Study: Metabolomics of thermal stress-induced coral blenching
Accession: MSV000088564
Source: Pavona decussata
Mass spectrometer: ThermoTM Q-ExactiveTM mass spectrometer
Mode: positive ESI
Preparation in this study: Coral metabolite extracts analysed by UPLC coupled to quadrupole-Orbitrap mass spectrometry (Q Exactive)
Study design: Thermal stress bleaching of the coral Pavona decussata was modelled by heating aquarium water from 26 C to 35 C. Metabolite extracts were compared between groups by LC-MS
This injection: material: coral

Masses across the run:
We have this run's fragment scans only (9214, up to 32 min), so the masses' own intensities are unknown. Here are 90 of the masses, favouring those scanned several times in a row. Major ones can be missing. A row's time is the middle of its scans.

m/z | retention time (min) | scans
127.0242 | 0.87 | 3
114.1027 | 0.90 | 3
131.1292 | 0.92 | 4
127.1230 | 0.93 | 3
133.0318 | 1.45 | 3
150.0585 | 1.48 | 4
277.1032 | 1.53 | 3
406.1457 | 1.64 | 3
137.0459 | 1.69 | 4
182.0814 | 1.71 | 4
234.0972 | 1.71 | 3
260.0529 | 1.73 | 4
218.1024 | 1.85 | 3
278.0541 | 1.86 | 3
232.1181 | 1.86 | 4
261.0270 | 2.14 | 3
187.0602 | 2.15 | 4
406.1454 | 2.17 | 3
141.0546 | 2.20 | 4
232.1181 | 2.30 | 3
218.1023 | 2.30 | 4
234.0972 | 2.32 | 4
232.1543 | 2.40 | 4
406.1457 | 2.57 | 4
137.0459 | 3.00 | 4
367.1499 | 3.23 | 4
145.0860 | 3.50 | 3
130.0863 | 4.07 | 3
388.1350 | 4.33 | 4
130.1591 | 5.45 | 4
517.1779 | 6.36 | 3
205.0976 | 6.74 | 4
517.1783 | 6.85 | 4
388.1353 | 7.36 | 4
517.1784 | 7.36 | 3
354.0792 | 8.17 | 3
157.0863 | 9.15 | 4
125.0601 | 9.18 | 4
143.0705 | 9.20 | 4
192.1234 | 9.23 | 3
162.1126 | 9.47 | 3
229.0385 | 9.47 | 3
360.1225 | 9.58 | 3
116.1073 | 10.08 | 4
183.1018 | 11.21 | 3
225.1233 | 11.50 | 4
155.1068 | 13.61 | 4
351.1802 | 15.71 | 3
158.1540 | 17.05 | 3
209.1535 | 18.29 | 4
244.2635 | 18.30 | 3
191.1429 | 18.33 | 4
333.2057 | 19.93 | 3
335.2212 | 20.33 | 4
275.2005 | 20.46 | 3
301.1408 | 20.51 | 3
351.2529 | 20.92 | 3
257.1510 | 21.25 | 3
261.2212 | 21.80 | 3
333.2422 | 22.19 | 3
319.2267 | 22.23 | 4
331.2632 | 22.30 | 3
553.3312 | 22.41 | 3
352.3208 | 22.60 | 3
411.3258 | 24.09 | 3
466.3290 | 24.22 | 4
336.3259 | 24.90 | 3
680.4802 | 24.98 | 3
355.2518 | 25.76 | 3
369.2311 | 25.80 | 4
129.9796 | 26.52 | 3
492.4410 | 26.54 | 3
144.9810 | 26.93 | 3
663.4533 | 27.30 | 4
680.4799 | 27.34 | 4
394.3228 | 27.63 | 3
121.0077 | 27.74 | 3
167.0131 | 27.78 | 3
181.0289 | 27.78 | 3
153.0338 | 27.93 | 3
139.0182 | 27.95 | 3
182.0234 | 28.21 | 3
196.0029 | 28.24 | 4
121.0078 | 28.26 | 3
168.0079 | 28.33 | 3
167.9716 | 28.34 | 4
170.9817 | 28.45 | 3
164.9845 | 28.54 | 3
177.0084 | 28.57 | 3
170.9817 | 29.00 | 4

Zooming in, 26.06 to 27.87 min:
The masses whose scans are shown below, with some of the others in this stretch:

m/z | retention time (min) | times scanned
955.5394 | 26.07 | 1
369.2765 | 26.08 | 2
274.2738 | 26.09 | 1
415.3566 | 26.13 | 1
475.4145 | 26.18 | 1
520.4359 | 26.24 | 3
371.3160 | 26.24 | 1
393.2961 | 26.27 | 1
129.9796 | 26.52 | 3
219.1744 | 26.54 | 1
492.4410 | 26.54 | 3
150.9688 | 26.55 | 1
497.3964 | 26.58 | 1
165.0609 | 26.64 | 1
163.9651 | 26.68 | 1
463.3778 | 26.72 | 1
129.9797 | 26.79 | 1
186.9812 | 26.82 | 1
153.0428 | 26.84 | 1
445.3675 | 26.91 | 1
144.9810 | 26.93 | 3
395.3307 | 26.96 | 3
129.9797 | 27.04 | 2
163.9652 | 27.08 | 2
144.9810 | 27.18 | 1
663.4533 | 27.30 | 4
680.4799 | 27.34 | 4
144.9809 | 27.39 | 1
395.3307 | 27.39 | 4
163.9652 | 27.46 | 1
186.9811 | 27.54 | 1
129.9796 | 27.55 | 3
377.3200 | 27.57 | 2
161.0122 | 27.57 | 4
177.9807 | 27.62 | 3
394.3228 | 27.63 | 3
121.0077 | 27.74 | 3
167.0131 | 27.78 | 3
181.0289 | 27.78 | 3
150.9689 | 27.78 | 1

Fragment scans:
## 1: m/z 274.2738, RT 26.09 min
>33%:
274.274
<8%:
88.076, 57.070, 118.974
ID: The ion is C16H36NO2+.
Peak formulas, by exact mass: 57.070: C4H9+ | 88.076: C4H10NO+ | 274.274: C16H36NO2+ precursor

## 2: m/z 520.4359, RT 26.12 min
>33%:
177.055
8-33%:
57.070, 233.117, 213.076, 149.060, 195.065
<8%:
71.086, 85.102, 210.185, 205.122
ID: C32H58NO4+; most likely C32H54O4 as [M+NH4]+. No structure assigned.
Peak formulas, by exact mass: 57.070: C4H9+ | 71.086: C5H11+ | 85.102: C6H13+ | 149.060: C9H9O2+ | 177.055: C10H9O3+ | 195.065: C10H11O4+ | 210.185: C13H24NO+ | 233.117: C14H17O3+

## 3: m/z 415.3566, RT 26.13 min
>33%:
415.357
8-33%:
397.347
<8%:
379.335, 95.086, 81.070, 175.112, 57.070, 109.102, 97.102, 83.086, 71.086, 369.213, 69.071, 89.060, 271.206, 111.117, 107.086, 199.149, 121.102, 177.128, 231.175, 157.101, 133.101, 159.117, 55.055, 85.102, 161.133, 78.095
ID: C28H47O2+; most likely C28H46O2 as [M+H]+. No structure assigned.
Peak formulas, by exact mass: 55.055: C4H7+ | 57.070: C4H9+ | 69.071: C5H9+ | 71.086: C5H11+ | 81.070: C6H9+ | 83.086: C6H11+ | 85.102: C6H13+ | 95.086: C7H11+ | 97.102: C7H13+ | 107.086: C8H11+ | 109.102: C8H13+ | 111.117: C8H15+ | 121.102: C9H13+ | 133.101: C10H13+ | 157.101: C12H13+ | 159.117: C12H15+ | 161.133: C12H17+ | 175.112: C12H15O+ | 177.128: C12H17O+ | 199.149: C15H19+ | 231.175: C16H23O+ | 271.206: C19H27O+ | 379.335: C28H43+ (2 H2O lost) | 397.347: C28H45O+ (H2O lost) | 415.357: C28H47O2+ precursor
Chance of each structure for C28H46O2 [M+H]+: CC(C)C(C)CCC(C)C1CCC2C3C(C=O)=C4CC(O)CCC4(C)C3CCC12C, p=4% | 7-Ketocampesterol, CC(C)C(C)CCC(C)C1CCC2C3C(=O)C=C4CC(O)CCC4(C)C3CCC12C, p=4% | CC(CCCC(C)(C)C)C1CCC2C3C(=O)C=C4CC(O)CCC4(C)C3CCC12C, p=3% | other, p=89%

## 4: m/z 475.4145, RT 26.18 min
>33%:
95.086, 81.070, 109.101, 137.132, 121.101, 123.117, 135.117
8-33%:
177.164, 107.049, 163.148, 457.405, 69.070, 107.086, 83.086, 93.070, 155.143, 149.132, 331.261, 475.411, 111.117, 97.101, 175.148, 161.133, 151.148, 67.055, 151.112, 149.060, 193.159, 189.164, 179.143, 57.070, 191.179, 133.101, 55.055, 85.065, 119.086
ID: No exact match. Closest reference: Panaxatriol, CC1(C)CCCC(C)(C2CCC3(C)C2C(O)CC2C4(C)CCC(O)C(C)(C)C4C(O)CC23C)O1 ([M+H-H2O]+ 459.3833), shifted by +16.0313 (+CH4). That gives C31H55O3+. The formula is firmer than the structure.
Peak formulas, by exact mass: 55.055: C4H7+ | 67.055: C5H7+ | 69.070: C5H9+ | 81.070: C6H9+ | 83.086: C6H11+ | 93.070: C7H9+ | 95.086: C7H11+ | 97.101: C7H13+ | 107.086: C8H11+ | 109.101: C8H13+ | 111.117: C8H15+ | 119.086: C9H11+ | 121.101: C9H13+ | 123.117: C9H15+ | 133.101: C10H13+ | 135.117: C10H15+ | 137.132: C10H17+ | 149.132: C11H17+ | 151.148: C11H19+ | 161.133: C12H17+ | 163.148: C12H19+ | 175.148: C13H19+ | 177.164: C13H21+ | 189.164: C14H21+ | 191.179: C14H23+ | 457.405: C31H53O2+ (H2O lost) | 475.411: C31H55O3+ precursor

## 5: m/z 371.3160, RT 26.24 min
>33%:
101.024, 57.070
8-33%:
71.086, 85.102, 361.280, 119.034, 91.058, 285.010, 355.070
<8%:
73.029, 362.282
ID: C22H43O4+; most likely C22H42O4 as [M+H]+. No structure assigned. Likely class: Fatty Acyls.
Peak formulas, by exact mass: 57.070: C4H9+ | 71.086: C5H11+ | 73.029: C3H5O2+ | 85.102: C6H13+ | 101.024: C4H5O3+ | 119.034: C4H7O4+
Chance of each structure for C22H42O4 [M+H]+: 4-octadecoxy-4-oxobutanoic acid, CCCCCCCCCCCCCCCCCCOC(=O)CCC(=O)O, p=14% | 1-O-ethyl 4-O-hexadecyl butanedioate, CCCCCCCCCCCCCCCCOC(=O)CCC(=O)OCC, p=7% | other, p=79%

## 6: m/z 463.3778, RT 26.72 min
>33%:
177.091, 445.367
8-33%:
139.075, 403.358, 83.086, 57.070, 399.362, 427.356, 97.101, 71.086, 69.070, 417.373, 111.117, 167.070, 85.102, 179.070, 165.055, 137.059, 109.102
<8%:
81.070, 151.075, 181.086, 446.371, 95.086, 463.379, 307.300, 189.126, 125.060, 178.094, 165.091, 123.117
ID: The ion is C29H51O4+.
Peak formulas, by exact mass: 57.070: C4H9+ | 69.070: C5H9+ | 71.086: C5H11+ | 81.070: C6H9+ | 83.086: C6H11+ | 85.102: C6H13+ | 95.086: C7H11+ | 97.101: C7H13+ | 109.102: C8H13+ | 111.117: C8H15+ | 123.117: C9H15+ | 125.060: C7H9O2+ | 137.059: C8H9O2+ | 139.075: C8H11O2+ | 151.075: C9H11O2+ | 165.055: C9H9O3+ | 165.091: C10H13O2+ | 167.070: C9H11O3+ | 177.091: C11H13O2+ | 179.070: C10H11O3+ | 181.086: C10H13O3+ | 307.300: C21H39O+ | 399.362: C28H47O+ (CH2O2 + H2O lost) | 403.358: C27H47O2+ (C2H4O2 lost) | 417.373: C28H49O2+ (CH2O2 lost) | 427.356: C29H47O2+ (2 H2O lost) | 445.367: C29H49O3+ (H2O lost) | 463.379: C29H51O4+ precursor

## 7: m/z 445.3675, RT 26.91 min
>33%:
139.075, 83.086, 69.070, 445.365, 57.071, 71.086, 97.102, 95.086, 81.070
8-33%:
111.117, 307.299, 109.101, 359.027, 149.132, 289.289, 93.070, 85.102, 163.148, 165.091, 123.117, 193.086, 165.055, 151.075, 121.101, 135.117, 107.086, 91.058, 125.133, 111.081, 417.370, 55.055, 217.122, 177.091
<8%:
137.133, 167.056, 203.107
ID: The ion is C29H49O3+.
Peak formulas, by exact mass: 55.055: C4H7+ | 57.071: C4H9+ | 69.070: C5H9+ | 71.086: C5H11+ | 81.070: C6H9+ | 83.086: C6H11+ | 85.102: C6H13+ | 93.070: C7H9+ | 95.086: C7H11+ | 97.102: C7H13+ | 107.086: C8H11+ | 109.101: C8H13+ | 111.081: C7H11O+ | 111.117: C8H15+ | 121.101: C9H13+ | 123.117: C9H15+ | 125.133: C9H17+ | 135.117: C10H15+ | 137.133: C10H17+ | 139.075: C8H11O2+ | 149.132: C11H17+ | 151.075: C9H11O2+ | 163.148: C12H19+ | 165.055: C9H9O3+ | 165.091: C10H13O2+ | 177.091: C11H13O2+ | 193.086: C11H13O3+ | 203.107: C13H15O2+ | 217.122: C14H17O2+ | 289.289: C21H37+ | 307.299: C21H39O+ | 445.365: C29H49O3+ precursor

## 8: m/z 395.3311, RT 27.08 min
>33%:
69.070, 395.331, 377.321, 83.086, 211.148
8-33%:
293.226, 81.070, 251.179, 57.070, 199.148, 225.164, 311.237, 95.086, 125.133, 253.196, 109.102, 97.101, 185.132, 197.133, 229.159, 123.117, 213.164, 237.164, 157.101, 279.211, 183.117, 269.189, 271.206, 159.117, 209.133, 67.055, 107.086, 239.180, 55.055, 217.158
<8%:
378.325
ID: C28H43O+; most likely C28H42O as [M+H]+. No structure assigned. Likely class: Steroids and steroid derivatives.
Peak formulas, by exact mass: 55.055: C4H7+ | 57.070: C4H9+ | 67.055: C5H7+ | 69.070: C5H9+ | 81.070: C6H9+ | 83.086: C6H11+ | 95.086: C7H11+ | 97.101: C7H13+ | 107.086: C8H11+ | 109.102: C8H13+ | 123.117: C9H15+ | 125.133: C9H17+ | 157.101: C12H13+ | 159.117: C12H15+ | 183.117: C14H15+ | 185.132: C14H17+ | 197.133: C15H17+ | 199.148: C15H19+ | 209.133: C16H17+ | 211.148: C16H19+ | 213.164: C16H21+ | 217.158: C15H21O+ | 225.164: C17H21+ | 229.159: C16H21O+ | 237.164: C18H21+ | 239.180: C18H23+ | 251.179: C19H23+ | 253.196: C19H25+ | 271.206: C19H27O+ | 279.211: C21H27+ | 293.226: C22H29+ | 311.237: C22H31O+ (C6H12 lost) | 377.321: C28H41+ (H2O lost) | 395.331: C28H43O+ precursor
Chance of each structure: CC(C)C(C)C=CC(C)C1CC=C2C3=C(CCC21C)C1(C)CCC(O)CC1=CC3 as [M+H]+, p=23% | Cerevisterol, CC(C)C(C)C=CC(C)C1CCC2C3=CC(O)C4(O)CC(O)CCC4(C)C3CCC21C as [M+H-2H2O]+, p=14% | other, p=63%

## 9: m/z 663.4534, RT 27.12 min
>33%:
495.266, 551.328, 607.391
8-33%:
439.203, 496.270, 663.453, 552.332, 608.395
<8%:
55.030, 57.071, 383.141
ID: Level 2: Tris(2,4-di-tert-butylphenyl)phosphate | C42H63O4P | [M+H]+ | CC(C)(C)c1ccc(OP(=O)(Oc2ccc(C(C)(C)C)cc2C(C)(C)C)Oc2ccc(C(C)(C)C)cc2C(C)(C)C)c(C(C)(C)C)c1.
Peak formulas, by exact mass: 383.141: C22H24O4P+ | 439.203: C26H32O4P+ | 495.266: C30H40O4P+ | 551.328: C34H48O4P+ | 607.391: C38H56O4P+ (C4H8 lost) | 663.453: C42H64O4P+ precursor

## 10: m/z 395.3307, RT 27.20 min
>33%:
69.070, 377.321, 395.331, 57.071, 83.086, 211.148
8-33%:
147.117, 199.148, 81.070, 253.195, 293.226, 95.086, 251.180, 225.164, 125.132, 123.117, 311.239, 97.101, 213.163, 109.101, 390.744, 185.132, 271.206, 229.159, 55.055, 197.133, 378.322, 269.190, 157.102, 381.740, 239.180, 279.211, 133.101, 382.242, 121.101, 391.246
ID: C28H43O+; most likely C28H42O as [M+H]+. No structure assigned.
Peak formulas, by exact mass: 55.055: C4H7+ | 57.071: C4H9+ | 69.070: C5H9+ | 81.070: C6H9+ | 83.086: C6H11+ | 95.086: C7H11+ | 97.101: C7H13+ | 109.101: C8H13+ | 121.101: C9H13+ | 123.117: C9H15+ | 125.132: C9H17+ | 133.101: C10H13+ | 147.117: C11H15+ | 157.102: C12H13+ | 185.132: C14H17+ | 197.133: C15H17+ | 199.148: C15H19+ | 211.148: C16H19+ | 213.163: C16H21+ | 225.164: C17H21+ | 229.159: C16H21O+ | 239.180: C18H23+ | 251.180: C19H23+ | 269.190: C19H25O+ | 271.206: C19H27O+ | 279.211: C21H27+ | 293.226: C22H29+ | 311.239: C22H31O+ (C6H12 lost) | 377.321: C28H41+ (H2O lost) | 395.331: C28H43O+ precursor
Chance of each structure: CC(C)C(C)C=CC(C)C1CC=C2C3=C(CCC21C)C1(C)CCC(O)CC1=CC3 as [M+H]+, p=22% | Cerevisterol, CC(C)C(C)C=CC(C)C1CCC2C3=CC(O)C4(O)CC(O)CCC4(C)C3CCC21C as [M+H-2H2O]+, p=14% | other, p=64%

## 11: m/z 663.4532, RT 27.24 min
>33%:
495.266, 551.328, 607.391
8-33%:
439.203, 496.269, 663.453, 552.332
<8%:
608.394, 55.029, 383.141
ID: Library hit: Tris(2,4-di-tert-butylphenyl)phosphate; C42H63O4P; [M+H]+; CC(C)(C)c1ccc(OP(=O)(Oc2ccc(C(C)(C)C)cc2C(C)(C)C)Oc2ccc(C(C)(C)C)cc2C(C)(C)C)c(C(C)(C)C)c1.
Peak formulas, by exact mass: 383.141: C22H24O4P+ | 439.203: C26H32O4P+ | 495.266: C30H40O4P+ | 551.328: C34H48O4P+ | 607.391: C38H56O4P+ (C4H8 lost) | 663.453: C42H64O4P+ precursor

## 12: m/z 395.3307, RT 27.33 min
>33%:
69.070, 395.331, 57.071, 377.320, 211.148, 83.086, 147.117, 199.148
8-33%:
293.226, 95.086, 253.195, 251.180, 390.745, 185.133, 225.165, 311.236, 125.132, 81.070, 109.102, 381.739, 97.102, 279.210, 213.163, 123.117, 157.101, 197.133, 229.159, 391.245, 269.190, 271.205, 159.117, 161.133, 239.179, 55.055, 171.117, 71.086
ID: The ion is C28H43O+.
Peak formulas, by exact mass: 55.055: C4H7+ | 57.071: C4H9+ | 69.070: C5H9+ | 71.086: C5H11+ | 81.070: C6H9+ | 83.086: C6H11+ | 95.086: C7H11+ | 97.102: C7H13+ | 109.102: C8H13+ | 123.117: C9H15+ | 125.132: C9H17+ | 147.117: C11H15+ | 157.101: C12H13+ | 159.117: C12H15+ | 161.133: C12H17+ | 171.117: C13H15+ | 185.133: C14H17+ | 197.133: C15H17+ | 199.148: C15H19+ | 211.148: C16H19+ | 213.163: C16H21+ | 225.165: C17H21+ | 229.159: C16H21O+ | 239.179: C18H23+ | 251.180: C19H23+ | 253.195: C19H25+ | 269.190: C19H25O+ | 293.226: C22H29+ | 377.320: C28H41+ (H2O lost) | 395.331: C28H43O+ precursor

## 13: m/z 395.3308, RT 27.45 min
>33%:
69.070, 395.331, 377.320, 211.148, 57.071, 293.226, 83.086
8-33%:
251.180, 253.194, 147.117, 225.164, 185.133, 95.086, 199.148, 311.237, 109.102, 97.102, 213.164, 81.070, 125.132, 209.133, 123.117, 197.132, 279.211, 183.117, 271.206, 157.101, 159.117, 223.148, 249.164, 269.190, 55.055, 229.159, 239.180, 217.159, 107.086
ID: The ion is C28H43O+.
Peak formulas, by exact mass: 55.055: C4H7+ | 57.071: C4H9+ | 69.070: C5H9+ | 81.070: C6H9+ | 83.086: C6H11+ | 95.086: C7H11+ | 97.102: C7H13+ | 107.086: C8H11+ | 109.102: C8H13+ | 123.117: C9H15+ | 125.132: C9H17+ | 147.117: C11H15+ | 157.101: C12H13+ | 159.117: C12H15+ | 183.117: C14H15+ | 185.133: C14H17+ | 197.132: C15H17+ | 199.148: C15H19+ | 209.133: C16H17+ | 211.148: C16H19+ | 213.164: C16H21+ | 217.159: C15H21O+ | 223.148: C17H19+ | 225.164: C17H21+ | 229.159: C16H21O+ | 239.180: C18H23+ | 251.180: C19H23+ | 269.190: C19H25O+ | 271.206: C19H27O+ | 279.211: C21H27+ | 293.226: C22H29+ | 311.237: C22H31O+ (C6H12 lost) | 377.320: C28H41+ (H2O lost) | 395.331: C28H43O+ precursor

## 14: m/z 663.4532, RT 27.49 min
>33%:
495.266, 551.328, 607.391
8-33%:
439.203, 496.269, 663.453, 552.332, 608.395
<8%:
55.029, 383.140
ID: C42H63O4P, seen as [M+H]+. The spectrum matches Tris(2,4-di-tert-butylphenyl)phosphate, c1cc(C(C)(C)C)cc(C(C)(C)C)c1OP(=O)(Oc1ccc(C(C)(C)C)cc1C(C)(C)C)Oc1ccc(C(C)(C)C)cc1C(C)(C)C (MSI level 2).
Peak formulas, by exact mass: 383.140: C22H24O4P+ | 439.203: C26H32O4P+ | 495.266: C30H40O4P+ | 551.328: C34H48O4P+ | 607.391: C38H56O4P+ (C4H8 lost) | 663.453: C42H64O4P+ precursor

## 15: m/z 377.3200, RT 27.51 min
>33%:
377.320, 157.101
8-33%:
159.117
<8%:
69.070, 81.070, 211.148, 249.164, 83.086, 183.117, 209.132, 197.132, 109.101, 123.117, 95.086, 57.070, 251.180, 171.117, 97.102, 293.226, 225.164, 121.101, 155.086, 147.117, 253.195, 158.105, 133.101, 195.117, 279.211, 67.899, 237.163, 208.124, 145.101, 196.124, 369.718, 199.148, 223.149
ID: The ion is C28H41+.
Peak formulas, by exact mass: 57.070: C4H9+ | 69.070: C5H9+ | 81.070: C6H9+ | 83.086: C6H11+ | 95.086: C7H11+ | 97.102: C7H13+ | 109.101: C8H13+ | 121.101: C9H13+ | 123.117: C9H15+ | 133.101: C10H13+ | 145.101: C11H13+ | 147.117: C11H15+ | 155.086: C12H11+ | 157.101: C12H13+ | 159.117: C12H15+ | 171.117: C13H15+ | 183.117: C14H15+ | 195.117: C15H15+ | 197.132: C15H17+ | 199.148: C15H19+ | 209.132: C16H17+ | 211.148: C16H19+ | 223.149: C17H19+ | 225.164: C17H21+ | 237.163: C18H21+ | 249.164: C19H21+ | 251.180: C19H23+ | 253.195: C19H25+ | 279.211: C21H27+ (C7H14 lost) | 377.320: C28H41+ precursor

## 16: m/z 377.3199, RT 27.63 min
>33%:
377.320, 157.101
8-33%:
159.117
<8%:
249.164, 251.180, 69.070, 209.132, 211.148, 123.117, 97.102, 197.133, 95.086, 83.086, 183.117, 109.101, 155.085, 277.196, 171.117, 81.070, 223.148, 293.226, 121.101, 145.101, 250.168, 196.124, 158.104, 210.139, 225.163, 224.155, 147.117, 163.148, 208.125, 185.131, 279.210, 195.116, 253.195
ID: The ion is C28H41+.
Peak formulas, by exact mass: 69.070: C5H9+ | 81.070: C6H9+ | 83.086: C6H11+ | 95.086: C7H11+ | 97.102: C7H13+ | 109.101: C8H13+ | 121.101: C9H13+ | 123.117: C9H15+ | 145.101: C11H13+ | 147.117: C11H15+ | 155.085: C12H11+ | 157.101: C12H13+ | 159.117: C12H15+ | 163.148: C12H19+ | 171.117: C13H15+ | 183.117: C14H15+ | 195.116: C15H15+ | 197.133: C15H17+ | 209.132: C16H17+ | 211.148: C16H19+ | 223.148: C17H19+ | 225.163: C17H21+ | 249.164: C19H21+ | 251.180: C19H23+ | 253.195: C19H25+ | 277.196: C21H25+ | 377.320: C28H41+ precursor

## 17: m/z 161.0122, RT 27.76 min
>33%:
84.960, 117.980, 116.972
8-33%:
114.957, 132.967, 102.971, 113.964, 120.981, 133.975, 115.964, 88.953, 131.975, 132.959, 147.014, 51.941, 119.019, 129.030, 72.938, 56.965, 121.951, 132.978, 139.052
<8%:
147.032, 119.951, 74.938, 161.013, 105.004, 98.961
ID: Reads as inorganic or metal-containing ion.

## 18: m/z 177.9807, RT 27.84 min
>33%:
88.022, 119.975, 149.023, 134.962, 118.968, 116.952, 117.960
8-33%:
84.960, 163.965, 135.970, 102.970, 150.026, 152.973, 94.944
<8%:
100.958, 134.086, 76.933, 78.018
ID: Reads as inorganic or metal-containing ion.

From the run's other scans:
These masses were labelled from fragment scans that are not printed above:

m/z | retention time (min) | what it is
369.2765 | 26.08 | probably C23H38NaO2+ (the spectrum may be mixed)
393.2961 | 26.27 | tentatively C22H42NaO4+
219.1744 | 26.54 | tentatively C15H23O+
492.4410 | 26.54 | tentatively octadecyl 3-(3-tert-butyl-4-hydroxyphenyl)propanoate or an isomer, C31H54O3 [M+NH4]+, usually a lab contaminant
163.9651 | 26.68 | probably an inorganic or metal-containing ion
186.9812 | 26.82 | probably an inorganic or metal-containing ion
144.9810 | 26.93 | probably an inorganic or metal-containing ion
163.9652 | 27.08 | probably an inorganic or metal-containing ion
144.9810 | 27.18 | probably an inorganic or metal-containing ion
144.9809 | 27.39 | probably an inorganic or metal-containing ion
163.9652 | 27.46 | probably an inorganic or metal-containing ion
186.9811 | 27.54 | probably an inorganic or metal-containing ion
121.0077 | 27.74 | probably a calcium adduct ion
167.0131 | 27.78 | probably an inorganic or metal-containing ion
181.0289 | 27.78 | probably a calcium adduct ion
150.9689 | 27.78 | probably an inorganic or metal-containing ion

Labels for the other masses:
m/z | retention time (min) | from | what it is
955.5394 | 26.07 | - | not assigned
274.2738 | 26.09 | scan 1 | C16H36NO2+
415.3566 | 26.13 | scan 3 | probably C28H46O2 [M+H]+
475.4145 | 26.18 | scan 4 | C31H55O3+
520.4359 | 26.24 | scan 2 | probably C32H54O4 [M+NH4]+
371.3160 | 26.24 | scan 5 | probably C22H42O4 [M+H]+
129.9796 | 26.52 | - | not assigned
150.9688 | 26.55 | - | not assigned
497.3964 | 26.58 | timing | probably [M+Na]+ of the molecule that gives 492.4410 (C31H54O3), usually a lab contaminant
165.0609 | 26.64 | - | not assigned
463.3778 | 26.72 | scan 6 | C29H51O4+
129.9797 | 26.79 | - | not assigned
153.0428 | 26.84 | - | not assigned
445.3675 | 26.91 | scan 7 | C29H49O3+
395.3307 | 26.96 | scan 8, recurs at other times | probably C28H42O [M+H]+ (perhaps background, or a peak's tail)
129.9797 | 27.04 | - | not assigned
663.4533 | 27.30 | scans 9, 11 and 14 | putatively Tris(2,4-di-tert-butylphenyl)phosphate, C42H63O4P [M+H]+, usually a lab contaminant
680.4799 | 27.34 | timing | probably [M+NH4]+ of the molecule that gives 663.4533 (putatively Tris(2,4-di-tert-butylphenyl)phosphate), usually a lab contaminant
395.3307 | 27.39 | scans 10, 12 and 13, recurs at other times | probably C28H42O [M+H]+ (perhaps background, or a peak's tail)
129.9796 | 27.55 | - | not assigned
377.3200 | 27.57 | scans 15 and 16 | C28H41+
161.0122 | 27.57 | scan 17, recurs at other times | probably an inorganic or metal-containing ion (perhaps background, or a peak's tail)
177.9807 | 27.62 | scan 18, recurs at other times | probably an inorganic or metal-containing ion (perhaps background, or a peak's tail)
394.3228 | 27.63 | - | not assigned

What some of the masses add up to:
- At 26.54 min, 2 masses probably come from one molecule, tentatively octadecyl 3-(3-tert-butyl-4-hydroxyphenyl)propanoate or an isomer (C31H54O3), usually a lab contaminant: 492.4410 [M+NH4]+ and 497.3964 [M+Na]+.
- At 27.30 min, 2 masses probably come from one molecule, putatively Tris(2,4-di-tert-butylphenyl)phosphate (C42H63O4P), usually a lab contaminant: 663.4533 [M+H]+ and 680.4799 [M+NH4]+.